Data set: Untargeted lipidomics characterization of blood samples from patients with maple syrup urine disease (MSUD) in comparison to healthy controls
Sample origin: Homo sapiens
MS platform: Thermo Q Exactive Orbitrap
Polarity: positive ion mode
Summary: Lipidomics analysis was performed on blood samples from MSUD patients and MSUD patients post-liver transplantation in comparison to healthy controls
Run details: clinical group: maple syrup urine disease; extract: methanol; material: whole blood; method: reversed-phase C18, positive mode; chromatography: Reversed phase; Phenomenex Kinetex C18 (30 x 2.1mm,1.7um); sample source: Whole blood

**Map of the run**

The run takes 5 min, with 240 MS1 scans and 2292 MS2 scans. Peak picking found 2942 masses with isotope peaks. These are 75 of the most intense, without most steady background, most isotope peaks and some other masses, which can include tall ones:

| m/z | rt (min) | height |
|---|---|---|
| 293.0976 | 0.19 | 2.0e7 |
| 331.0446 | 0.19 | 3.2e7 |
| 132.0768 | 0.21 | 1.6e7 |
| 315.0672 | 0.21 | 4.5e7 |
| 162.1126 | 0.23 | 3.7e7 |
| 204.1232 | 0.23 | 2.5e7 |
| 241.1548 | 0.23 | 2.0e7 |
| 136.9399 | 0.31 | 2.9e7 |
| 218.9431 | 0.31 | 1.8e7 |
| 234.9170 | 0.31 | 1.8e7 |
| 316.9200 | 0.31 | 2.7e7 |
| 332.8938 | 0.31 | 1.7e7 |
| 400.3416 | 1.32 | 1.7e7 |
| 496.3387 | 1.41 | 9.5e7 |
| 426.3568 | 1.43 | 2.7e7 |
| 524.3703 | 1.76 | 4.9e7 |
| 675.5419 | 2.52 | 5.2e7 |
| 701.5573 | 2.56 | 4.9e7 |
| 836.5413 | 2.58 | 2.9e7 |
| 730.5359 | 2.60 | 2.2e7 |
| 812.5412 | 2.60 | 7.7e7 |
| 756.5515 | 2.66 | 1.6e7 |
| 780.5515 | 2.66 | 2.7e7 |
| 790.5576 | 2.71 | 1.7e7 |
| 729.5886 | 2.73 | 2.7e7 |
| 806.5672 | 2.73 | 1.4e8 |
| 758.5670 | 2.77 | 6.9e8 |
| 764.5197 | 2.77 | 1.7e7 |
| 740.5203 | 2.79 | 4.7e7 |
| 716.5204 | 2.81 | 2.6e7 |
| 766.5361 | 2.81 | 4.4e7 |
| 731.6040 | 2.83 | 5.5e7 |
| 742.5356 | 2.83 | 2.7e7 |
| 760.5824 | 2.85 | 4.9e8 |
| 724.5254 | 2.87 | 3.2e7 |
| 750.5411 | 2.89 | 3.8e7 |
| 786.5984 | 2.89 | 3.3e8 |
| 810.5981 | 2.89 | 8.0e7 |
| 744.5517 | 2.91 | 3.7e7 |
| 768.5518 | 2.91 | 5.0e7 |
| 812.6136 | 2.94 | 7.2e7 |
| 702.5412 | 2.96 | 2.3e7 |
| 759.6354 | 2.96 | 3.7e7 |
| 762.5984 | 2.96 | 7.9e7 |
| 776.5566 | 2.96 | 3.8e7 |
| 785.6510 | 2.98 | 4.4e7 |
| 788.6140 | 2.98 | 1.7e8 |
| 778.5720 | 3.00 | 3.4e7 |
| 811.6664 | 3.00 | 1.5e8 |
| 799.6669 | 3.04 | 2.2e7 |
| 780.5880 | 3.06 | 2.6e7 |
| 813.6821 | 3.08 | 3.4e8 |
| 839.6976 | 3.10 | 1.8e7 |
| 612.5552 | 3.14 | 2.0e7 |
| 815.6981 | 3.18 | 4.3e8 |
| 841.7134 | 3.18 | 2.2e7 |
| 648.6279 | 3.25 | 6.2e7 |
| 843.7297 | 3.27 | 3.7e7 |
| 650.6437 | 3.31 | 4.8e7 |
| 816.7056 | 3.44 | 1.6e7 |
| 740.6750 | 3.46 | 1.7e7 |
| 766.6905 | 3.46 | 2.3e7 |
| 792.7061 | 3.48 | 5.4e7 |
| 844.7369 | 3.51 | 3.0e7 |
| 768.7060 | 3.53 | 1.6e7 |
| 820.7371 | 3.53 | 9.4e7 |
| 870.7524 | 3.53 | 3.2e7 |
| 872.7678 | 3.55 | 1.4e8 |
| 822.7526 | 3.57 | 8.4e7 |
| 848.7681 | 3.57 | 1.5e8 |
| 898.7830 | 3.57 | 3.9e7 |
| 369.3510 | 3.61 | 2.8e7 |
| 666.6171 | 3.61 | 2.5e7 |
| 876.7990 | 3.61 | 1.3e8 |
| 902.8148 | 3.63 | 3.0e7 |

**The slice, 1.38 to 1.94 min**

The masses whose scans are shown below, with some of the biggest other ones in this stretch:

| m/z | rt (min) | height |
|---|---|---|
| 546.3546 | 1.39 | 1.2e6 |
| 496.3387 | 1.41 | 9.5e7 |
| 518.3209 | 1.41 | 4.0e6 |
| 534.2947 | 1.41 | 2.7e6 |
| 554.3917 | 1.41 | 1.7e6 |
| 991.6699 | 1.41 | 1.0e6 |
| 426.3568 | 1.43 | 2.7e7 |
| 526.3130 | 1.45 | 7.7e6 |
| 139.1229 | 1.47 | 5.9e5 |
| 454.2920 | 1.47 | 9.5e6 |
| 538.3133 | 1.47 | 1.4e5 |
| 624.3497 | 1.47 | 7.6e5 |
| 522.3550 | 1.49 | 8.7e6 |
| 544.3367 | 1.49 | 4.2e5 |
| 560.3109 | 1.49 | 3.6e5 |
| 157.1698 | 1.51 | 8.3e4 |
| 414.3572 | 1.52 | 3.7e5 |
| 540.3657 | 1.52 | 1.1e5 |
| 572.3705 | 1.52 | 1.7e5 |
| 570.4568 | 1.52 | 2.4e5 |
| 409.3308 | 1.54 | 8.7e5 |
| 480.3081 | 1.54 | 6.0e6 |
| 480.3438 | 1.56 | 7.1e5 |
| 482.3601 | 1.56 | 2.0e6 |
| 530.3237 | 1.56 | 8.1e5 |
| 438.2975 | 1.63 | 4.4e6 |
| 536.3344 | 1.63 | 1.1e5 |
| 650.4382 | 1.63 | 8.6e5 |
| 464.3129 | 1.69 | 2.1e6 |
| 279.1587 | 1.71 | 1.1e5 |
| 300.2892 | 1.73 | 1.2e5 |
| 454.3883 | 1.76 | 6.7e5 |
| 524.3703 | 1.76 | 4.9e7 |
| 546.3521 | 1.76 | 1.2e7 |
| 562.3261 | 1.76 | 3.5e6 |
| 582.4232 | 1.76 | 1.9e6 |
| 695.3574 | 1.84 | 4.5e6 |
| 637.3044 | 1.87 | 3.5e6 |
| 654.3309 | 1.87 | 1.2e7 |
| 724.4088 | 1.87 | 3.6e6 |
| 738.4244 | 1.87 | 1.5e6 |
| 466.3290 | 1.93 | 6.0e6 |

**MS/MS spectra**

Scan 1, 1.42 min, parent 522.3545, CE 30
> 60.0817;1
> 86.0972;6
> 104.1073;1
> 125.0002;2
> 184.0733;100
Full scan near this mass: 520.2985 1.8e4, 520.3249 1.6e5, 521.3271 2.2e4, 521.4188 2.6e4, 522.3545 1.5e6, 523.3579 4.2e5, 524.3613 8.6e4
Ion formula C26H53NO7P+; adduct and structure open. Estimated probability 1.00. Likely class: Glycerophospholipids.
Peak assignments:
- 86.0972 C5H12N+
- 184.0733 C5H15NO4P+

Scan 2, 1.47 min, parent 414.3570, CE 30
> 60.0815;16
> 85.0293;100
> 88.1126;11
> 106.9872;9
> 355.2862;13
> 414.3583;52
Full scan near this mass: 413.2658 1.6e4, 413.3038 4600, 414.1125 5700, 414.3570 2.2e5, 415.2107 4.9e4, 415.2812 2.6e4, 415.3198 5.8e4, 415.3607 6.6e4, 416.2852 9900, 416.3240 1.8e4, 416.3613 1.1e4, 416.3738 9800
Fragments are those of a acylcarnitine. Mass fits CAR 17:0, C24H47NO4, as [M+H]+. The spectrum gives chain length, not branching or attachment site.
Peak assignments:
- 60.0815 C3H10N+
- 85.0293 C4H5O2+
- 88.1126 C5H14N+
- 355.2862 C21H39O4+
- 414.3583 C24H48NO4+ precursor

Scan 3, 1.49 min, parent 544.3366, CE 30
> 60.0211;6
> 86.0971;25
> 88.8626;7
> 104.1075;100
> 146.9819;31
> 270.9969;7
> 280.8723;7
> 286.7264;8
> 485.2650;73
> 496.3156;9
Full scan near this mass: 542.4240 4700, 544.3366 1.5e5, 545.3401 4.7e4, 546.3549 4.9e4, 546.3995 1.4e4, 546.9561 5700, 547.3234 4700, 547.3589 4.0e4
Comes out with scan 1, and the two masses fit one molecule, C26H52NO7P, as [M+H]+ there and [M+Na]+ here. That would make the ion C26H52NNaO7P+.
Peak assignments:
- 86.0971 C5H12N+
- 104.1075 C5H14NO+
- 146.9819 C2H5NaO4P+
- 485.2650 C23H43NaO7P+

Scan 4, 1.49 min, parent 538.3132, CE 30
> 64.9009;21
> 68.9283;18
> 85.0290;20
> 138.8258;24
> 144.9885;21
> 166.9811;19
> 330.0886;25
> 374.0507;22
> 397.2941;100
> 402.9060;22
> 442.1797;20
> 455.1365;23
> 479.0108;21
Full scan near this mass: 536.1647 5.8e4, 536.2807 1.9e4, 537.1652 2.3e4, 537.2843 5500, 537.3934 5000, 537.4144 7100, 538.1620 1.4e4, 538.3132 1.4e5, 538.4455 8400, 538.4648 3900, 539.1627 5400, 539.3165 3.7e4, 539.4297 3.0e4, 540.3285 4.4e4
Ion formula C25H49NO9P+; adduct and structure open. This scan alone may not settle the call. Some main peaks are unassigned, so the spectrum may be mixed.

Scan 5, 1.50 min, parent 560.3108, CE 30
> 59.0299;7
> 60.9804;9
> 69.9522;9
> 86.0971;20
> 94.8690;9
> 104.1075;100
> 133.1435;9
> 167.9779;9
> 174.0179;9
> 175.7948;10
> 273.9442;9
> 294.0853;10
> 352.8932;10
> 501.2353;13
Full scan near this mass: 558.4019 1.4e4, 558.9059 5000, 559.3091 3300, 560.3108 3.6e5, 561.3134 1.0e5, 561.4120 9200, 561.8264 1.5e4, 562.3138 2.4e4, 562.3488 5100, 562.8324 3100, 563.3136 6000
Elutes with scan 3, and the two masses fit one molecule, C26H52NO7P, as [M+Na]+ there and [M+K]+ here. [M+K]+ of LPC 18:1, C26H52NO7P. This ion alone may not settle the call. Estimated probability 0.91.
Peak assignments:
- 86.0971 C5H12N+
- 104.1075 C5H14NO+

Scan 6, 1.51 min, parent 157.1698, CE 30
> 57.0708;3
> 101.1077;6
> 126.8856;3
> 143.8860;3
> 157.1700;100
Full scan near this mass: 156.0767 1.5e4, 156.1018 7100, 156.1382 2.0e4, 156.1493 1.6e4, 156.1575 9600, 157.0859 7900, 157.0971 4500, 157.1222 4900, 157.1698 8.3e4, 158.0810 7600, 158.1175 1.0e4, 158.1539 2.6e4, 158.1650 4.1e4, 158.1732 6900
Ion formula C9H21N2+; adduct and structure open. Estimated probability 0.95.
Peak assignments:
- 57.0708 C4H9+
- 101.1077 C5H13N2+
- 157.1700 C9H21N2+ precursor

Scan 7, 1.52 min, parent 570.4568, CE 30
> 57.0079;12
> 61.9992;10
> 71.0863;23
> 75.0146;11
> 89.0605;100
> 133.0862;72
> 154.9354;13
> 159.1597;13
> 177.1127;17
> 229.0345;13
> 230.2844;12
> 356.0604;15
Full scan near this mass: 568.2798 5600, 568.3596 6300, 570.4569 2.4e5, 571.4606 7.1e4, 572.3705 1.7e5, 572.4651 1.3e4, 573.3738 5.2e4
C29H64NO9+; most likely C29H60O9 as [M+NH4]+. No structure assigned. Estimated probability 0.93.
Possible structures for C29H60O9 [M+NH4]+ (probability):
- CCCCCCCCCCCCCOCCOCCOCCOCCOCCOCCOCCOCCO, p=0.10
- CCCCCCCCCCCCOCC(C)OCCOCCOCCOCCOCCOCCOCCO, p=0.03
- CC(C)CCCCCCCCCCOCCOCCOCCOCCOCCOCCOCCOCCO, p=0.03
- not listed, p=0.84
Peak assignments:
- 71.0863 C5H11+
- 89.0605 C4H9O2+
- 133.0862 C6H13O3+
- 177.1127 C8H17O4+

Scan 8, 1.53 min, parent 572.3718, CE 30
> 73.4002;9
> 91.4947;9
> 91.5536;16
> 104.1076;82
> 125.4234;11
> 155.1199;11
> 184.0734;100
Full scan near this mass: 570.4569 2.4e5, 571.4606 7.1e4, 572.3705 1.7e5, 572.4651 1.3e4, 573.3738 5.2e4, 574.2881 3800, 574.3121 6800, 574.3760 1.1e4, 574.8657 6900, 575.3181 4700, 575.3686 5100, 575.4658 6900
Likely the lipid LPC 22:4 (C30H54NO7P, [M+H]+). This scan alone may not settle the call. Estimated probability 0.88.
Peak assignments:
- 104.1076 C5H14NO+
- 184.0734 C5H15NO4P+

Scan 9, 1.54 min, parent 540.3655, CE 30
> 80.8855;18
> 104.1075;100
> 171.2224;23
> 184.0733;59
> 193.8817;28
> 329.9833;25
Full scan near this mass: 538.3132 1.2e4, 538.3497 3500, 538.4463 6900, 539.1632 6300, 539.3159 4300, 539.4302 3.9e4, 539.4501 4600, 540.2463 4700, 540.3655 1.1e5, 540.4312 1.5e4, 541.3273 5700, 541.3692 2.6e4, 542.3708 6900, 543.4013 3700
Ion formula C26H55NO8P+; adduct and structure open. Estimated probability 0.95. Likely class: Glycerophospholipids.
Peak assignments:
- 104.1075 C5H14NO+
- 184.0733 C5H15NO4P+

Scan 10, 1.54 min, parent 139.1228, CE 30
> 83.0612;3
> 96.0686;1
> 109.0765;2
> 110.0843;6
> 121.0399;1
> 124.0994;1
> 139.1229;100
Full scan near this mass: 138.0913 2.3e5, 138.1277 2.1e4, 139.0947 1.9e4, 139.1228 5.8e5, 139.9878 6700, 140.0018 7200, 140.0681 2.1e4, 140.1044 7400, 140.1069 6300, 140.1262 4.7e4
C8H15N2+; most likely C8H14N2 as [M+H]+. No structure assigned. Estimated probability 0.80.
Peak assignments:
- 83.0612 C4H7N2+
- 109.0765 C6H9N2+
- 139.1229 C8H15N2+ precursor

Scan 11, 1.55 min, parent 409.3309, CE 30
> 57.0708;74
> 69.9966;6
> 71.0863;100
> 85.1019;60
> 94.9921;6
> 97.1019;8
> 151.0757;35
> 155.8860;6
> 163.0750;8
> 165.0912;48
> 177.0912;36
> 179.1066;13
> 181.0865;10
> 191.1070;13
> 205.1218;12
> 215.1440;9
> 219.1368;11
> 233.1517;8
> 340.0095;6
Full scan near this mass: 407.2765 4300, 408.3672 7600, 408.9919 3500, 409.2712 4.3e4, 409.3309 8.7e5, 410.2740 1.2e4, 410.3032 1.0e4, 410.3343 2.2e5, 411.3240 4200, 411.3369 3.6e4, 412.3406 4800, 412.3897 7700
Best ion formula, uncertain: C25H45O4+. This ion alone may not settle the call. Estimated probability 0.75.
Peak assignments:
- 57.0708 C4H9+
- 71.0863 C5H11+
- 85.1019 C6H13+
- 97.1019 C7H13+
- 151.0757 C9H11O2+
- 165.0912 C10H13O2+
- 177.0912 C11H13O2+
- 179.1066 C11H15O2+
- 181.0865 C10H13O3+
- 191.1070 C12H15O2+
- 215.1440 C15H19O+

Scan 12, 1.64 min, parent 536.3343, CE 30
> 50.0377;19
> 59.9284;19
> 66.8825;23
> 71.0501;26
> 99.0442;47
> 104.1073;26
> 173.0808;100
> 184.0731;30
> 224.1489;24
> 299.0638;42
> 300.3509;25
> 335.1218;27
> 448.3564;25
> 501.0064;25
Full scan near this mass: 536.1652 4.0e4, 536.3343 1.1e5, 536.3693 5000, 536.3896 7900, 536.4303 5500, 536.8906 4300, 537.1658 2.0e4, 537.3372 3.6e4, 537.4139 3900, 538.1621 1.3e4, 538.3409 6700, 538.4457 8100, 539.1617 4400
Ion formula C26H51NO8P+; adduct and structure open. This scan alone may not settle the call. Estimated probability 0.96.
Peak assignments:
- 71.0501 C4H7O+
- 99.0442 C5H7O2+
- 104.1073 C5H14NO+
- 173.0808 C8H13O4+
- 448.3564 C24H51NO4P+

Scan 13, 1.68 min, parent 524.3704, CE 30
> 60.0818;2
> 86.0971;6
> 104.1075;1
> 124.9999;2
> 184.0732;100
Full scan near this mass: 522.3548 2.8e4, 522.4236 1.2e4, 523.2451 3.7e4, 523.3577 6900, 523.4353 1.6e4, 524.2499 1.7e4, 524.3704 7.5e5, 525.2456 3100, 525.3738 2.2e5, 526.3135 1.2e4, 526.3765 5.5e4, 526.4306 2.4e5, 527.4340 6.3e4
Ion formula C26H55NO7P+; adduct and structure open. Estimated probability 1.00. Likely class: Glycerophospholipids.
Peak assignments:
- 86.0971 C5H12N+

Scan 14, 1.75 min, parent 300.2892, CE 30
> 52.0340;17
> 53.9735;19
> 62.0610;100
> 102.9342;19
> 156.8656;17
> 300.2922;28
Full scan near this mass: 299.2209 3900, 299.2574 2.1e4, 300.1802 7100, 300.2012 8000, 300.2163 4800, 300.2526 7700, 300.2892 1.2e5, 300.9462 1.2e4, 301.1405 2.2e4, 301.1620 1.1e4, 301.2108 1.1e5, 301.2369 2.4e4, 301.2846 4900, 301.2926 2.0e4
N-acylethanolamine; NAE 16:0; C18H37NO2; [M+H]+.
Peak assignments:
- 62.0610 C2H8NO+
- 300.2922 C18H38NO2+ precursor

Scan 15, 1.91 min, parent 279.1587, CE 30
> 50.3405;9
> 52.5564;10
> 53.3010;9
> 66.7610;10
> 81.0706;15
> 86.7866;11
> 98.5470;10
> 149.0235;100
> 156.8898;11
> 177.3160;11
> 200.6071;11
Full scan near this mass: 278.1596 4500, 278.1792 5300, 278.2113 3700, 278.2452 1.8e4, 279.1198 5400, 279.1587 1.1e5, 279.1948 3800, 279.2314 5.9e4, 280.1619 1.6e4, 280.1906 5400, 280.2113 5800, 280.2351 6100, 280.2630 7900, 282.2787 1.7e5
Ion formula C16H23O4+; adduct and structure open. Estimated probability 1.00. Likely class: Benzene and substituted derivatives.
Possible structures for C16H22O4 [M+H]+ (probability):
- Diisobutyl phthalate, CC(C)COC(=O)c1ccccc1C(=O)OCC(C)C, p=0.27
- Dibutyl phthalate, CCCCOC(=O)c1ccccc1C(=O)OCCCC, p=0.06
- Octyl hydrogen phthalate, CCCCCCCCOC(=O)c1ccccc1C(=O)O, p=0.04
- not listed, p=0.63
Peak assignments:
- 81.0706 C6H9+
- 149.0235 C8H5O3+

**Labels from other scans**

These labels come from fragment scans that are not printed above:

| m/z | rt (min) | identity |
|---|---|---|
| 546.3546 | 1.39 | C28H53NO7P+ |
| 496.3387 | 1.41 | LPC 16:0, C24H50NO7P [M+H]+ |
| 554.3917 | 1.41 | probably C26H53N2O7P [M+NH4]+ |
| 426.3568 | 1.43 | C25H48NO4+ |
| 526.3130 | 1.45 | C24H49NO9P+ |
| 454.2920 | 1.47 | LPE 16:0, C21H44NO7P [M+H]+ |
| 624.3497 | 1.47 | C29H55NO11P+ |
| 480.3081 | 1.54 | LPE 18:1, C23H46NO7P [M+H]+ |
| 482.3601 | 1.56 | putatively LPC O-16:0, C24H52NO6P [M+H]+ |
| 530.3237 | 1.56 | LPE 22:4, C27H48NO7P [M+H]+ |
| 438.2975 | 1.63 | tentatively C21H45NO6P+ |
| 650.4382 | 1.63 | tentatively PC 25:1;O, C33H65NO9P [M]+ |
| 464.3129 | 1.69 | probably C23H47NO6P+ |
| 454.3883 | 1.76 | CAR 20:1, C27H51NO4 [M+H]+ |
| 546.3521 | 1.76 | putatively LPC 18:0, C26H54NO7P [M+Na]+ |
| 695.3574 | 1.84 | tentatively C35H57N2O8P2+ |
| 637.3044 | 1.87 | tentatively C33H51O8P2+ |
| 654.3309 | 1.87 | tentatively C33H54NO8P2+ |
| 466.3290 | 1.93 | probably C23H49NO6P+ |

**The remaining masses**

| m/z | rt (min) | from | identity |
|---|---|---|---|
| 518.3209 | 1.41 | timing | probably [M+Na]+ of the molecule that gives 496.3387 (LPC 16:0) |
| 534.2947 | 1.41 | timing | probably [M+K]+ of the molecule that gives 496.3387 (LPC 16:0) |
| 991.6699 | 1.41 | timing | probably [2M+H]+ of the molecule that gives 496.3387 (LPC 16:0) |
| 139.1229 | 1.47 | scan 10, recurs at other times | probably C8H14N2 [M+H]+ (perhaps background, or a peak's tail) |
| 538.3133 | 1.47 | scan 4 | probably C25H49NO9P+ (the spectrum may be mixed) |
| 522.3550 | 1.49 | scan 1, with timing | probably [M+H]+ of the molecule that gives 560.3109 (likely LPC 18:1) |
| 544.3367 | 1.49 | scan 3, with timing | probably [M+Na]+ of the molecule that gives 560.3109 (likely LPC 18:1) |
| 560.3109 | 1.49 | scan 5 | likely LPC 18:1, C26H52NO7P [M+K]+ |
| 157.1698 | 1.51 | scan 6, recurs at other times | C9H21N2+ (perhaps background, or a peak's tail) |
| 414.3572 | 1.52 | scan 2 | CAR 17:0, C24H47NO4 [M+H]+ |
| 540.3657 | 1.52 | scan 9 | C26H55NO8P+ |
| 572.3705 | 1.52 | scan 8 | likely LPC 22:4, C30H54NO7P [M+H]+ |
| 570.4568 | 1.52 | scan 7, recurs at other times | probably C29H60O9 [M+NH4]+ (perhaps background, or a peak's tail) |
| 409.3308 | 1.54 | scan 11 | tentatively C25H45O4+ |
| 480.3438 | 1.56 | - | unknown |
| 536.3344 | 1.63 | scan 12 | probably C26H51NO8P+ |
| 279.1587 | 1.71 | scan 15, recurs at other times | C16H23O4+ (perhaps background, or a peak's tail) |
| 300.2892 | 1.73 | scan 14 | NAE 16:0, C18H37NO2 [M+H]+ |
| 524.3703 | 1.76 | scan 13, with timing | probably [M+H]+ of the molecule that gives 546.3521 (putatively LPC 18:0) |
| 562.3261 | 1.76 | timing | probably [M+K]+ of the molecule that gives 546.3521 (putatively LPC 18:0) |
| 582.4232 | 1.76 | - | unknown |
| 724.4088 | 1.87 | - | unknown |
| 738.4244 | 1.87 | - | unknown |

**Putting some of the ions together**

- At 1.41 min, 4 masses probably come from one molecule, LPC 16:0 (C24H50NO7P): 496.3387 [M+H]+, 518.3209 [M+Na]+, 534.2947 [M+K]+ and 991.6699 [2M+H]+.
- At 1.49 min, 3 masses probably come from one molecule, likely LPC 18:1 (C26H52NO7P): 560.3109 [M+K]+, 522.3550 [M+H]+ and 544.3367 [M+Na]+.
- At 1.76 min, 3 masses probably come from one molecule, putatively LPC 18:0 (C26H54NO7P): 546.3521 [M+Na]+, 524.3703 [M+H]+ and 562.3261 [M+K]+.